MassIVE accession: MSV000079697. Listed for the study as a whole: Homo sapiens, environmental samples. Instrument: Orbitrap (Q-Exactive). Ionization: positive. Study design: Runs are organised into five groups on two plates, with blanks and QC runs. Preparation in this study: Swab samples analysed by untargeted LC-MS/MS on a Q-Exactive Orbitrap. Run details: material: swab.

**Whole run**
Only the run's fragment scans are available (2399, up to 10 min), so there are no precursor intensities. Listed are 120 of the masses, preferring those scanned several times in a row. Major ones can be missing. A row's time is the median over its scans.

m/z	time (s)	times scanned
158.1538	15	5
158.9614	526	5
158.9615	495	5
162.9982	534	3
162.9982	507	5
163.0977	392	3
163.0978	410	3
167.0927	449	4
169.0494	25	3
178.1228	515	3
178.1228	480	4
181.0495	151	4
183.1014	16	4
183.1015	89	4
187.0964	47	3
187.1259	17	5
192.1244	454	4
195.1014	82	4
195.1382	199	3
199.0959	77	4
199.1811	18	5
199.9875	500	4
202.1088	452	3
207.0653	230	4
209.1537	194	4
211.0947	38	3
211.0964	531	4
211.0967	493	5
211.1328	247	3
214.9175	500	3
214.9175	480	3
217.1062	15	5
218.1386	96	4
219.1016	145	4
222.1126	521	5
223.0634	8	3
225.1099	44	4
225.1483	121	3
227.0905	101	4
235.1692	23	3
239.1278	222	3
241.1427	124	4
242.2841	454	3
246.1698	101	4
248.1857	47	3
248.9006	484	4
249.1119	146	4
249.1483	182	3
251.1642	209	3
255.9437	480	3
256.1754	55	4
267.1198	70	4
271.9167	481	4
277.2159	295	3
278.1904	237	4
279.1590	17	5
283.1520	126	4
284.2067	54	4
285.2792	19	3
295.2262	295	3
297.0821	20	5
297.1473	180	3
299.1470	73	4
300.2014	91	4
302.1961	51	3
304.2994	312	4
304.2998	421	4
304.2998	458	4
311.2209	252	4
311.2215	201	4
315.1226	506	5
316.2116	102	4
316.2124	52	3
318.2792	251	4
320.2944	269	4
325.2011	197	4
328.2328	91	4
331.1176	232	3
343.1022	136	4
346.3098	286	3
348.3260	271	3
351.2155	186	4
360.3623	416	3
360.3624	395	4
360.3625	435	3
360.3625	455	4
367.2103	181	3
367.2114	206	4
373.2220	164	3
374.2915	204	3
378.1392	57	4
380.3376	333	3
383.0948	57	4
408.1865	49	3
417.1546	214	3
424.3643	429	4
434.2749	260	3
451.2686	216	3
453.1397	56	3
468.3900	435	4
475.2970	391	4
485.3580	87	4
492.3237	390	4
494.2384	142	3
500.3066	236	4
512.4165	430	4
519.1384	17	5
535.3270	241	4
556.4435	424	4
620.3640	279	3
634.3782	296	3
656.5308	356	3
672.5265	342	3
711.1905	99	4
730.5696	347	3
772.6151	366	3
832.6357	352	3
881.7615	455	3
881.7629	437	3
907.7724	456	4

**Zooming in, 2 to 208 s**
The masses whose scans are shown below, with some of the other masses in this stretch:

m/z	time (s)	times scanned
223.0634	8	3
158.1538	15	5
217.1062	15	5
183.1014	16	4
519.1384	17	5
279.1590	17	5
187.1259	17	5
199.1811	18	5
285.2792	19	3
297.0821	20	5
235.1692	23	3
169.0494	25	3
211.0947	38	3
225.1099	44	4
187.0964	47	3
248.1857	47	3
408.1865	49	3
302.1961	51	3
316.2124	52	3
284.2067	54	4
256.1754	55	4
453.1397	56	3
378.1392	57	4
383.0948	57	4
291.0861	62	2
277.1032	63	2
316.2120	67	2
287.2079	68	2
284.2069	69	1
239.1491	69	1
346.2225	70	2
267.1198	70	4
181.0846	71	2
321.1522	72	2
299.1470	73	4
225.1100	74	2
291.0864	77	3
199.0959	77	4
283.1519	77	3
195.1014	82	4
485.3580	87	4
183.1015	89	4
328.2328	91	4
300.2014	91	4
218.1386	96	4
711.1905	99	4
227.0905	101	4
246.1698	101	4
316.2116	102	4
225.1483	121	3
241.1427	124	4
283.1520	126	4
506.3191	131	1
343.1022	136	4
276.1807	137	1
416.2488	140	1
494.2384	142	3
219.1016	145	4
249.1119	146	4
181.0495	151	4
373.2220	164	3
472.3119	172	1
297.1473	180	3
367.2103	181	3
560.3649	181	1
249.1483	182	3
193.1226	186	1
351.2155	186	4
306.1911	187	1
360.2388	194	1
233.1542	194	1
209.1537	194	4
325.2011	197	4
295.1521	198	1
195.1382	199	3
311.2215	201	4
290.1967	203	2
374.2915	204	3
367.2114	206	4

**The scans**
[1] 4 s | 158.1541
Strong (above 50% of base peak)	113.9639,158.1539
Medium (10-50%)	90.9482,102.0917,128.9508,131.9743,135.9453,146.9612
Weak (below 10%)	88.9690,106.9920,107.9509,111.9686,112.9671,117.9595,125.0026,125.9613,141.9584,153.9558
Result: The ion is C9H20NO+. A better scan would help confirm this. Some main peaks are unassigned, so the spectrum may be mixed.

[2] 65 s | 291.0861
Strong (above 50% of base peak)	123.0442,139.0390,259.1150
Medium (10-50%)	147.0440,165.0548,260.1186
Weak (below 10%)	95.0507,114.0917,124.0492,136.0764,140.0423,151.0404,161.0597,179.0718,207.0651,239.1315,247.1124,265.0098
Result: Likely epicatechin, Oc1cc(O)c2c(c1)OC(c1ccc(O)c(O)c1)C(O)C2 (C15H14O6, [M+H]+).
Peak formulas, by exact mass: m/z 207.0651 C11H11O4+ (C4H4O2 lost); m/z 165.0548 C9H9O3+; m/z 161.0597 C10H9O2+; m/z 147.0440 C9H7O2+; m/z 139.0390 C7H7O3+; m/z 123.0442 C7H7O2+
Chance of each structure for C15H14O6 [M+H]+: epicatechin, Oc1cc(O)c2c(c1)OC(c1ccc(O)c(O)c1)C(O)C2: 82%; Oc1cc(O)c(CC2OC2c2ccc(O)c(O)c2)c(O)c1: 3%; not listed: 15%

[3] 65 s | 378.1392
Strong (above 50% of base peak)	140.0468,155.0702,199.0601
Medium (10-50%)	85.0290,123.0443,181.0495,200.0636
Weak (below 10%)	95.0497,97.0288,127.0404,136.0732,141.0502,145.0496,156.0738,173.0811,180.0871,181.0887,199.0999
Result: Glucosyringic acid, COc1cc(C(=O)O)cc(OC)c1OC1OC(CO)C(O)C(O)C1O or a close isomer (C15H20O10, [M+NH4]+).
Peak formulas, by exact mass: m/z 199.0601 C9H11O5+; m/z 181.0495 C9H9O4+; m/z 180.0871 C6H14NO5+; m/z 155.0702 C8H11O3+; m/z 140.0468 C7H8O3+•; m/z 123.0443 C7H7O2+; m/z 95.0497 C6H7O+; m/z 85.0290 C4H5O2+
Chance of each structure for C15H20O10 [M+NH4]+: Glucosyringic acid, COc1cc(C(=O)O)cc(OC)c1OC1OC(CO)C(O)C(O)C1O: 40%; Benzoic acid + 1O, 2MeO, O-Hex, COc1cc(C(=O)OC2OC(CO)C(O)C(O)C2O)cc(OC)c1O: 12%; not listed: 48%

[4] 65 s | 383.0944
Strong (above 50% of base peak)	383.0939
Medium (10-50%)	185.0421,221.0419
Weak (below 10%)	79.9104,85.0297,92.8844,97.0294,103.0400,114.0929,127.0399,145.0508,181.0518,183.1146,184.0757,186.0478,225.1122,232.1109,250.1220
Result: Elutes with scan 3, and together they fit one molecule, C15H20O10, as [M+NH4]+ there and [M+Na]+ here. From this scan alone: [M+Na]+ of C15H20O10; probably Benzoic acid + 1O, 2MeO, O-Hex, COc1cc(C(=O)OC2OC(CO)C(O)C(O)C2O)cc(OC)c1O or a near isomer. Likely class: Tannins.
Peak formulas, by exact mass: m/z 383.0939 precursor; m/z 225.1122 C12H17O4+; m/z 221.0419 C9H10NaO5+; m/z 185.0421 C6H10NaO5+; m/z 127.0399 C6H7O3+; m/z 103.0400 C4H7O3+; m/z 97.0294 C5H5O2+
Chance of each structure for C15H20O10 [M+Na]+: Benzoic acid + 1O, 2MeO, O-Hex, COc1cc(C(=O)OC2OC(CO)C(O)C(O)C2O)cc(OC)c1O: 13%; Glucosyringic acid, COc1cc(C(=O)O)cc(OC)c1OC1OC(CO)C(O)C(O)C1O: 4%; not listed: 83%

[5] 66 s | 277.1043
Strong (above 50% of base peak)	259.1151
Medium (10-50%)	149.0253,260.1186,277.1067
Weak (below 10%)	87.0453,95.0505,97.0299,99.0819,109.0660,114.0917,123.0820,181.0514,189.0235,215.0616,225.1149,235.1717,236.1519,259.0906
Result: Ion formula probably C10H22KO6+. Another ion of the same compound would help confirm this. Some main peaks are unassigned, so the spectrum may be mixed.

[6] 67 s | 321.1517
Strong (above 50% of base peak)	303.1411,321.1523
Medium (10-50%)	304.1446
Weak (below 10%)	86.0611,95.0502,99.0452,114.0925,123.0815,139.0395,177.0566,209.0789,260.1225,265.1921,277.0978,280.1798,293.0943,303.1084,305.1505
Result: Losses from the precursor: H2O to 303.1411. Tentative formulas, best first: C18H25O3S+, score 0.28.

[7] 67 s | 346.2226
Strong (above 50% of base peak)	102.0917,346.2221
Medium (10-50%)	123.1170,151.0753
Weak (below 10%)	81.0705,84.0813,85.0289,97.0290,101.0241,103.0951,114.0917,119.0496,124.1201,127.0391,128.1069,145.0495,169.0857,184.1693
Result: Likely formula C17H31NO6 ([M+H]+, ion C17H32NO6+). A better scan would help confirm this.
Peak formulas, by exact mass: m/z 346.2221 precursor; m/z 151.0753 C9H11O2+; m/z 145.0495 C6H9O4+; m/z 123.1170 C9H15+; m/z 102.0917 C5H12NO+; m/z 85.0289 C4H5O2+; m/z 84.0813 C5H10N+; m/z 81.0705 C6H9+
Chance of each structure for C17H31NO6 [M+H]+: CC1(C)CC(OC(=O)CCC(=O)OCCO)CC(C)(C)N1CCO (in silico): 13%; CC1(C)CC(OCCOC(=O)CCC(=O)O)CC(C)(C)N1CCO (in silico): 4%; not listed: 83%

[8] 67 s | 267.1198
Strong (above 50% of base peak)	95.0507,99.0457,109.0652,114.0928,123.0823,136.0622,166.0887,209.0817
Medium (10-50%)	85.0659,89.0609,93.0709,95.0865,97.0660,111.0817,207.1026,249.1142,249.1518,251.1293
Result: Small ions: 136.0622 C5H6N5+, 109.0652 C7H9O+. Often a marker: 136.0622 (protonated adenine); isomers are possible.

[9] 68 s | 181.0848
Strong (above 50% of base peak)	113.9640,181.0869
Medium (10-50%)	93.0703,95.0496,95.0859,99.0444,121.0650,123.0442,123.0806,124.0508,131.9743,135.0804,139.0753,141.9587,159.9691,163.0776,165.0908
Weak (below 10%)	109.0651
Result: Losses from the precursor: C2H2O to 139.0753, CH2O2 to 135.0804, C2H4O2 to 121.0650. Small ions: 135.0804 C9H11O+, 124.0508 C5H6N3O+, 123.0806 C8H11O+, 123.0442 C7H7O2+, 121.0650 C8H9O+, 109.0651 C7H9O+, 99.0444 C5H7O2+, 95.0859 C7H11+, 95.0496 C6H7O+, 93.0703 C7H9+.

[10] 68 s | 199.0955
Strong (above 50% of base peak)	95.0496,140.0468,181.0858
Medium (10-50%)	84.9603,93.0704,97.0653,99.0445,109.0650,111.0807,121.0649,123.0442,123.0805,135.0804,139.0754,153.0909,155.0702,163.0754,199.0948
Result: Ion formula probably C10H15O4+. A better scan would help confirm this.
Peak formulas, by exact mass: m/z 199.0948 precursor; m/z 181.0858 C10H13O3+ (H2O lost); m/z 163.0754 C10H11O2+ (2 H2O lost); m/z 155.0702 C8H11O3+ (C2H4O lost); m/z 153.0909 C9H13O2+ (CH2O2 lost); m/z 140.0468 C7H8O3+•; m/z 139.0754 C8H11O2+ (C2H4O2 lost); m/z 135.0804 C9H11O+ (CH2O2 + H2O lost); m/z 123.0805 C8H11O+ (C2H4O3 lost); m/z 123.0442 C7H7O2+ (C3H8O2 lost); m/z 121.0649 C8H9O+ (C2H6O3 lost); m/z 111.0807 C7H11O+ (C3H4O3 lost); m/z 109.0650 C7H9O+ (C3H6O3 lost); m/z 99.0445 C5H7O2+; m/z 97.0653 C6H9O+; m/z 95.0496 C6H7O+; m/z 93.0704 C7H9+

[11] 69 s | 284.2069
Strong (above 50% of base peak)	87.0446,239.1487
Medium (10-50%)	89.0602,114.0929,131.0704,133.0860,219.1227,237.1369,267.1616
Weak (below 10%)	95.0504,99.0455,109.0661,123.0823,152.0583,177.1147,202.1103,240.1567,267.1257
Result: Ion formula probably C12H30NO6+.
Peak formulas, by exact mass: m/z 239.1487 C10H23O6+ (C2H7N lost); m/z 133.0860 C6H13O3+; m/z 131.0704 C6H11O3+; m/z 89.0602 C4H9O2+; m/z 87.0446 C4H7O2+
Chance of each structure for C12H26O6 [M+NH4]+: 3,6,9,12,15-Pentaoxaheptadecan-1-ol, CCOCCOCCOCCOCCOCCO: 18%; CCOC(COCCOCCOCCO)OCC (in silico): 3%; not listed: 79%

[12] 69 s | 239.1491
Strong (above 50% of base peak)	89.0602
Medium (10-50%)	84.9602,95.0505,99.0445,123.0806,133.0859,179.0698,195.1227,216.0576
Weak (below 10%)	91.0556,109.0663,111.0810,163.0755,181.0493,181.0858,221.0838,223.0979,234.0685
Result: Likely formula C10H22O6 ([M+H]+, ion C10H23O6+).
Peak formulas, by exact mass: m/z 195.1227 C8H19O5+ (C2H4O lost); m/z 133.0859 C6H13O3+; m/z 123.0806 C8H11O+; m/z 111.0810 C7H11O+; m/z 99.0445 C5H7O2+; m/z 89.0602 C4H9O2+
Chance of each structure for C10H22O6 [M+H]+: pentaethylene glycol, OCCOCCOCCOCCOCCO: 43%; not listed: 57%

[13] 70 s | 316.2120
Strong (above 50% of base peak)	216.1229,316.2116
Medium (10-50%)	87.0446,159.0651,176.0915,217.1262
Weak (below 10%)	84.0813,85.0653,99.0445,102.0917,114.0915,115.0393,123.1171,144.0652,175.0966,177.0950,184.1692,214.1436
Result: [M+H]+ of C16H29NO5; best candidate, uncertain: COC(=O)CCC(=O)OCCN1C(C)(C)CC(O)CC1(C)C.
Peak formulas, by exact mass: m/z 316.2116 precursor; m/z 216.1229 C10H18NO4+; m/z 214.1436 C11H20NO3+; m/z 176.0915 C7H14NO4+; m/z 175.0966 C8H15O4+; m/z 159.0651 C7H11O4+; m/z 123.1171 C9H15+; m/z 115.0393 C5H7O3+; m/z 102.0917 C5H12NO+; m/z 99.0445 C5H7O2+; m/z 87.0446 C4H7O2+; m/z 85.0653 C5H9O+; m/z 84.0813 C5H10N+
Chance of each structure for C16H29NO5 [M+H]+: COC(=O)CCC(=O)OCCN1C(C)(C)CC(O)CC1(C)C: 63%; C=C(CC(=O)OC)OOCCN1C(C)(C)CC(O)CC1(C)C: 6%; COC(=O)CCC(=O)OCCN1C(C)(C)CCC(O)C1(C)C: 3%; not listed: 28%

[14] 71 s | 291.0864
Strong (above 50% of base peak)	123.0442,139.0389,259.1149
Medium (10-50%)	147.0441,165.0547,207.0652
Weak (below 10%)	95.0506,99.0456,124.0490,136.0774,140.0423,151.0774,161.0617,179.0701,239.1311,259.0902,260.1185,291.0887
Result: Likely epicatechin, Oc1cc(O)c2c(c1)OC(c1ccc(O)c(O)c1)C(O)C2 (C15H14O6, [M+H]+).
Peak formulas, by exact mass: m/z 291.0887 precursor; m/z 207.0652 C11H11O4+ (C4H4O2 lost); m/z 179.0701 C10H11O3+; m/z 165.0547 C9H9O3+; m/z 147.0441 C9H7O2+; m/z 139.0389 C7H7O3+; m/z 123.0442 C7H7O2+
Chance of each structure for C15H14O6 [M+H]+: epicatechin, Oc1cc(O)c2c(c1)OC(c1ccc(O)c(O)c1)C(O)C2: 82%; Oc1cc(O)c(CC2OC2c2ccc(O)c(O)c2)c(O)c1: 3%; not listed: 15%

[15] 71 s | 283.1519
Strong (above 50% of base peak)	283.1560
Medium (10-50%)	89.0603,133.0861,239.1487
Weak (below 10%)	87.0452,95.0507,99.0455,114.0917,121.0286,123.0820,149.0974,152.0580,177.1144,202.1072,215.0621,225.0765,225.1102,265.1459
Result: Small ions: 133.0861 C6H13O3+, 114.0917 C6H12NO+, 89.0603 C4H9O2+. Often a marker: 133.0861 (polyethylene glycol unit), 89.0603 (polyethylene glycol unit); isomers are possible.

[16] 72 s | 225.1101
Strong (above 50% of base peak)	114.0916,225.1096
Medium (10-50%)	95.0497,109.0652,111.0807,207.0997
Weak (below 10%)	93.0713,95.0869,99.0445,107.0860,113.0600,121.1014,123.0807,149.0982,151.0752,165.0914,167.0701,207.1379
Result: Ion formula probably C10H18NaO4+.

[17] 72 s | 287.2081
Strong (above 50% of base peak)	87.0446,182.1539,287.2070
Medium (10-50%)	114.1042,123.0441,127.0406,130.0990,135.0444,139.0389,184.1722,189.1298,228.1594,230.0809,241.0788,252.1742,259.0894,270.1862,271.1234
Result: Small ions: 87.0446 C4H7O2+.

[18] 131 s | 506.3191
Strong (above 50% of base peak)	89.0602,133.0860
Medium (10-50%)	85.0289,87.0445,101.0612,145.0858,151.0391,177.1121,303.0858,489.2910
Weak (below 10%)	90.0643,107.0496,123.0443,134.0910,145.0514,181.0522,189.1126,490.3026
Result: Likely formula C21H44O12 ([M+NH4]+, ion C21H48NO12+).
Peak formulas, by exact mass: m/z 489.2910 C21H45O12+ (NH3 lost); m/z 189.1126 C9H17O4+; m/z 177.1121 C8H17O4+; m/z 151.0391 C8H7O3+; m/z 145.0858 C7H13O3+; m/z 133.0860 C6H13O3+; m/z 123.0443 C7H7O2+; m/z 107.0496 C7H7O+; m/z 89.0602 C4H9O2+; m/z 87.0445 C4H7O2+; m/z 85.0289 C4H5O2+
Chance of each structure for C21H44O12 [M+NH4]+: OCCOCCOCCOCCOCCOCC(O)COCCOCCOCCOCCO (in silico): 6%; OCCOCCOCCOCCOCCOCCOCC(O)COCCOCCOCCO (in silico): 6%; not listed: 88%

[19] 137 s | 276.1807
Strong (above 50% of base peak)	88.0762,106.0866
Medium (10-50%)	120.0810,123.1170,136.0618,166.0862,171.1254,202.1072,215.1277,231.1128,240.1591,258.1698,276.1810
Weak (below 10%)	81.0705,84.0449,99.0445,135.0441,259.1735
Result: Likely formula C13H25NO5 ([M+H]+, ion C13H26NO5+).
Peak formulas, by exact mass: m/z 276.1810 precursor; m/z 258.1698 C13H24NO4+ (H2O lost); m/z 240.1591 C13H22NO3+ (2 H2O lost); m/z 215.1277 C11H19O4+ (C2H7NO lost); m/z 202.1072 C9H16NO4+ (C4H10O lost); m/z 135.0441 C8H7O2+; m/z 123.1170 C9H15+; m/z 120.0810 C8H10N+; m/z 106.0866 C4H12NO2+; m/z 99.0445 C5H7O2+; m/z 88.0762 C4H10NO+; m/z 84.0449 C4H6NO+; m/z 81.0705 C6H9+
Chance of each structure for C13H25NO5 [M+H]+: O=C(O)CCCCCCCC(=O)N(CCO)CCO (in silico): 9%; O=C(O)CCCCCCCC(=O)OCCNCCO (in silico): 8%; not listed: 83%

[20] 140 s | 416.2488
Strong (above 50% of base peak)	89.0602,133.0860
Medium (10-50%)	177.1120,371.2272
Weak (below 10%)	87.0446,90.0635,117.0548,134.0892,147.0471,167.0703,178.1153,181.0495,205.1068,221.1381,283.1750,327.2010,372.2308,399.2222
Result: Likely formula C17H34O10 ([M+NH4]+, ion C17H38NO10+).
Peak formulas, by exact mass: m/z 399.2222 C17H35O10+ (NH3 lost); m/z 371.2272 C16H35O9+ (CH3NO lost); m/z 283.1750 C12H27O7+; m/z 205.1068 C9H17O5+; m/z 177.1120 C8H17O4+; m/z 167.0703 C9H11O3+; m/z 133.0860 C6H13O3+; m/z 89.0602 C4H9O2+
Chance of each structure for C17H34O10 [M+NH4]+: O=COCCOCCOCCOCCOCCOCCOCCOCCO (in silico): 20%; not listed: 80%

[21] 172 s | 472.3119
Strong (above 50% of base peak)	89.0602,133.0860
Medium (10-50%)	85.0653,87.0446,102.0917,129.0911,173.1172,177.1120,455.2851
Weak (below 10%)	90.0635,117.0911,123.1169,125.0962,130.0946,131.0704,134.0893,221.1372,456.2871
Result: Likely formula C21H42O10 ([M+NH4]+, ion C21H46NO10+).
Peak formulas, by exact mass: m/z 455.2851 C21H43O10+ (NH3 lost); m/z 177.1120 C8H17O4+; m/z 173.1172 C9H17O3+; m/z 133.0860 C6H13O3+; m/z 129.0911 C7H13O2+; m/z 117.0911 C6H13O2+; m/z 89.0602 C4H9O2+; m/z 87.0446 C4H7O2+; m/z 85.0653 C5H9O+
Chance of each structure for C21H42O10 [M+NH4]+: C=CCOCCOCCOCCOCCOCCOCCOCCOCCOCCO: 46%; not listed: 54%

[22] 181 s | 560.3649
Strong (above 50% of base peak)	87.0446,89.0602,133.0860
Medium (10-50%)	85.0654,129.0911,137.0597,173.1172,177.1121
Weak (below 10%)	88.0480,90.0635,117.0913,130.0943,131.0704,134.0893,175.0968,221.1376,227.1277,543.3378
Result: Likely formula C25H50O12 ([M+NH4]+, ion C25H54NO12+).
Peak formulas, by exact mass: m/z 543.3378 C25H51O12+ (NH3 lost); m/z 177.1121 C8H17O4+; m/z 173.1172 C9H17O3+; m/z 137.0597 C8H9O2+; m/z 133.0860 C6H13O3+; m/z 131.0704 C6H11O3+; m/z 129.0911 C7H13O2+; m/z 117.0913 C6H13O2+; m/z 89.0602 C4H9O2+; m/z 87.0446 C4H7O2+; m/z 85.0654 C5H9O+
Chance of each structure for C25H50O12 [M+NH4]+: C=CCOCCOCCOCCOCCOCCOCCOCCOCCOCCOCCOCCO: 44%; CC(C)(C)OC(=O)CCOCCOCCOCCOCCOCCOCCOCCOCCOCCO: 5%; C=C(C)OCCOCCOCCOCCOCCOCCOCCOCCOCCOCCOCCO (in silico): 3%; not listed: 48%

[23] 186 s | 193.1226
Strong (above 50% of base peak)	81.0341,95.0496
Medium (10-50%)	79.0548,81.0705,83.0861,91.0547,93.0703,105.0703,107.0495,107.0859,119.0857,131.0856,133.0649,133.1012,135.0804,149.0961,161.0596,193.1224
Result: The ion is C12H17O2+.
Peak formulas, by exact mass: m/z 193.1224 precursor; m/z 149.0961 C10H13O+ (C2H4O lost); m/z 135.0804 C9H11O+ (C3H6O lost); m/z 133.1012 C10H13+ (C2H4O2 lost); m/z 133.0649 C9H9O+ (C3H8O lost); m/z 131.0856 C10H11+ (C2H6O2 lost); m/z 119.0857 C9H11+ (C3H6O2 lost); m/z 107.0859 C8H11+ (C4H6O2 lost); m/z 107.0495 C7H7O+ (C5H10O lost); m/z 105.0703 C8H9+ (C4H8O2 lost); m/z 95.0496 C6H7O+ (C6H10O lost); m/z 93.0703 C7H9+; m/z 91.0547 C7H7+; m/z 83.0861 C6H11+; m/z 81.0705 C6H9+; m/z 81.0341 C5H5O+; m/z 79.0548 C6H7+

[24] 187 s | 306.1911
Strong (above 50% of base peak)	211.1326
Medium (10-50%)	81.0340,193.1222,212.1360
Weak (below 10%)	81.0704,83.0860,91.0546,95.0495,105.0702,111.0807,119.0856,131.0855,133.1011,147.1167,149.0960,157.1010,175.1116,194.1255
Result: Likely formula C14H24O6 ([M+NH4]+, ion C14H28NO6+).
Peak formulas, by exact mass: m/z 211.1326 C12H19O3+; m/z 193.1222 C12H17O2+; m/z 175.1116 C12H15O+; m/z 157.1010 C12H13+; m/z 147.1167 C11H15+; m/z 111.0807 C7H11O+; m/z 95.0495 C6H7O+; m/z 83.0860 C6H11+; m/z 81.0340 C5H5O+

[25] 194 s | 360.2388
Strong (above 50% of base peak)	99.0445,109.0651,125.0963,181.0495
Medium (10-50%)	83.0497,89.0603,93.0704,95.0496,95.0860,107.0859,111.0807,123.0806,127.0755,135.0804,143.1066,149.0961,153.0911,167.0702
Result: The ion is C18H34NO6+.
Peak formulas, by exact mass: m/z 181.0495 C9H9O4+; m/z 167.0702 C9H11O3+; m/z 153.0911 C9H13O2+; m/z 149.0961 C10H13O+; m/z 143.1066 C8H15O2+; m/z 135.0804 C9H11O+; m/z 127.0755 C7H11O2+; m/z 125.0963 C8H13O+; m/z 123.0806 C8H11O+; m/z 111.0807 C7H11O+; m/z 109.0651 C7H9O+; m/z 107.0859 C8H11+; m/z 99.0445 C5H7O2+; m/z 95.0860 C7H11+; m/z 95.0496 C6H7O+; m/z 93.0704 C7H9+; m/z 89.0603 C4H9O2+; m/z 83.0497 C5H7O+

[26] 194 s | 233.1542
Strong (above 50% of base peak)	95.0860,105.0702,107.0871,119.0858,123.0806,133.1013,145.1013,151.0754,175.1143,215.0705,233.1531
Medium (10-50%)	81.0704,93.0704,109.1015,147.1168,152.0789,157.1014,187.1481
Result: The ion is C15H21O2+.
Peak formulas, by exact mass: m/z 233.1531 precursor; m/z 187.1481 C14H19+ (CH2O2 lost); m/z 157.1014 C12H13+ (C3H8O2 lost); m/z 151.0754 C9H11O2+ (C6H10 lost); m/z 147.1168 C11H15+ (C4H6O2 lost); m/z 145.1013 C11H13+ (C4H8O2 lost); m/z 133.1013 C10H13+; m/z 123.0806 C8H11O+; m/z 119.0858 C9H11+; m/z 109.1015 C8H13+; m/z 105.0702 C8H9+; m/z 95.0860 C7H11+; m/z 93.0704 C7H9+; m/z 81.0704 C6H9+

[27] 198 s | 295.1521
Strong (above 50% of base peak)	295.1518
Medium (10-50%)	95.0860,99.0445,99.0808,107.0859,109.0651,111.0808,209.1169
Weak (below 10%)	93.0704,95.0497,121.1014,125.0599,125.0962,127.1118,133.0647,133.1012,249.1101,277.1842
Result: The ion is C14H24NaO5+. Another ion of the same compound would help confirm this.
Peak formulas, by exact mass: m/z 295.1518 precursor; m/z 249.1101 C12H18NaO4+ (C2H6O lost); m/z 209.1169 C12H17O3+; m/z 133.1012 C10H13+; m/z 133.0647 C9H9O+; m/z 127.1118 C8H15O+; m/z 125.0962 C8H13O+; m/z 125.0599 C7H9O2+; m/z 121.1014 C9H13+; m/z 111.0808 C7H11O+; m/z 109.0651 C7H9O+; m/z 107.0859 C8H11+; m/z 99.0808 C6H11O+; m/z 99.0445 C5H7O2+; m/z 95.0860 C7H11+; m/z 95.0497 C6H7O+; m/z 93.0704 C7H9+

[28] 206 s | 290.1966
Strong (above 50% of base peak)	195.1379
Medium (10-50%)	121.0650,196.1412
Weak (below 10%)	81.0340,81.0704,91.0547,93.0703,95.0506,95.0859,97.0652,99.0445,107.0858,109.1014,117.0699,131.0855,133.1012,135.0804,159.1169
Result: Ion formula probably C14H28NO5+. Another ion of the same compound would help confirm this.
Peak formulas, by exact mass: m/z 195.1379 C12H19O2+; m/z 159.1169 C12H15+; m/z 135.0804 C9H11O+; m/z 133.1012 C10H13+; m/z 121.0650 C8H9O+; m/z 107.0858 C8H11+; m/z 95.0859 C7H11+; m/z 93.0703 C7H9+; m/z 91.0547 C7H7+; m/z 81.0704 C6H9+; m/z 81.0340 C5H5O+

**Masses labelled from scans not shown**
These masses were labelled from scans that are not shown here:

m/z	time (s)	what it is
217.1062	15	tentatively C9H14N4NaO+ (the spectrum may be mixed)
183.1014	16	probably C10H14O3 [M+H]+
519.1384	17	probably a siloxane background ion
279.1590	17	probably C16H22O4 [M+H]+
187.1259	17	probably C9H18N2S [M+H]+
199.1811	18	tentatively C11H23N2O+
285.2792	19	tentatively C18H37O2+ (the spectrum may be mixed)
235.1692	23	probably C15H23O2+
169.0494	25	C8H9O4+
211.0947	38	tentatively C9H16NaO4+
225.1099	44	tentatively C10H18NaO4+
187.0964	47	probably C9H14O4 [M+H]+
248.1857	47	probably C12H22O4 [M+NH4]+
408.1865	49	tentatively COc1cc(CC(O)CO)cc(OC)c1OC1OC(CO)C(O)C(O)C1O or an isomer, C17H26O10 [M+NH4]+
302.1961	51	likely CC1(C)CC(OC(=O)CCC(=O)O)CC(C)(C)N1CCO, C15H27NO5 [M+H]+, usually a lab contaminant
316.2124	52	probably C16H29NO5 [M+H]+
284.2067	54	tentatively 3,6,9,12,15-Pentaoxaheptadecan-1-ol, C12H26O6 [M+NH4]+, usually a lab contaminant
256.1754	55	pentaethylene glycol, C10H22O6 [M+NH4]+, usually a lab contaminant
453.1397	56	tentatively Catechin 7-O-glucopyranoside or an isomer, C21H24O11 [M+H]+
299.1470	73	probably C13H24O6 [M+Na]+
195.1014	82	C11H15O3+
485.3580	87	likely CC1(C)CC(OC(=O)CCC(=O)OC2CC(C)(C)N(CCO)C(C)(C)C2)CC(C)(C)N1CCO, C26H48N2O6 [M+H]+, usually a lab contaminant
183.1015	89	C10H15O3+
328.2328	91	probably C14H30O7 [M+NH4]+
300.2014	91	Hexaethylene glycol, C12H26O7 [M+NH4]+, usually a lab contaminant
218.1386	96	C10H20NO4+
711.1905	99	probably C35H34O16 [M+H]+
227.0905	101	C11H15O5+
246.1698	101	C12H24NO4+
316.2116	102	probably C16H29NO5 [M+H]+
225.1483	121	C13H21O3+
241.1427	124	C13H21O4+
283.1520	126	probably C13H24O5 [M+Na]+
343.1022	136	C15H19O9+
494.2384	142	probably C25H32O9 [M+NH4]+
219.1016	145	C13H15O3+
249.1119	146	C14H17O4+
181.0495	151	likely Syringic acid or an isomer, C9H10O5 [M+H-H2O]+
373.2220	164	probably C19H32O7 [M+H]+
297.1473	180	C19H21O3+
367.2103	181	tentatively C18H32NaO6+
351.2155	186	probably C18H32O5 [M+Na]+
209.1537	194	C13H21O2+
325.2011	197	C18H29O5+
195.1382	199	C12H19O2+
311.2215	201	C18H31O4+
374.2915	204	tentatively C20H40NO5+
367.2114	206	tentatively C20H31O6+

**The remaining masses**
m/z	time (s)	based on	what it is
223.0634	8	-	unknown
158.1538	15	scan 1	probably C9H20NO+ (the spectrum may be mixed)
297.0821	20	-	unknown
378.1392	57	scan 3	Glucosyringic acid or an isomer, C15H20O10 [M+NH4]+
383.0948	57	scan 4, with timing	likely Benzoic acid + 1O, 2MeO, O-Hex or an isomer, C15H20O10 [M+Na]+, though it may just be [M+Na]+ of the molecule that gives 378.1392 (Glucosyringic acid or an isomer)
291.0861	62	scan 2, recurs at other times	likely epicatechin, C15H14O6 [M+H]+ (perhaps background, or a peak's tail)
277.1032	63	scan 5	tentatively C10H22KO6+ (the spectrum may be mixed)
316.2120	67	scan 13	tentatively COC(=O)CCC(=O)OCCN1C(C)(C)CC(O)CC1(C)C, C16H29NO5 [M+H]+, usually a lab contaminant
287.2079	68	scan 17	unknown
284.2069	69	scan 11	tentatively C12H30NO6+
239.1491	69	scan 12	probably C10H22O6 [M+H]+
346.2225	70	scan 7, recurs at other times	probably C17H31NO6 [M+H]+ (perhaps background, or a peak's tail)
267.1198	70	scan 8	unknown
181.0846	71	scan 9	unknown
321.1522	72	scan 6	unknown
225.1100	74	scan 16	tentatively C10H18NaO4+
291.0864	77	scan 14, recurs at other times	likely epicatechin, C15H14O6 [M+H]+ (perhaps background, or a peak's tail)
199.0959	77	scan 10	tentatively C10H15O4+
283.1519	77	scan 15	unknown
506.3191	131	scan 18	probably C21H44O12 [M+NH4]+
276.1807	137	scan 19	probably C13H25NO5 [M+H]+
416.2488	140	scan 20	probably C17H34O10 [M+NH4]+, in a PEG-type series, so probably a contaminant
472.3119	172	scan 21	probably C21H42O10 [M+NH4]+, in a PEG-type series, so probably a contaminant
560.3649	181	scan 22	probably C25H50O12 [M+NH4]+, in a PEG-type series, so probably a contaminant
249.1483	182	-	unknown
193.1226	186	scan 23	C12H17O2+
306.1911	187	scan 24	probably C14H24O6 [M+NH4]+
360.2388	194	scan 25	C18H34NO6+
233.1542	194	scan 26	C15H21O2+
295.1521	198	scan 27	probably C14H24NaO5+
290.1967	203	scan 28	tentatively C14H28NO5+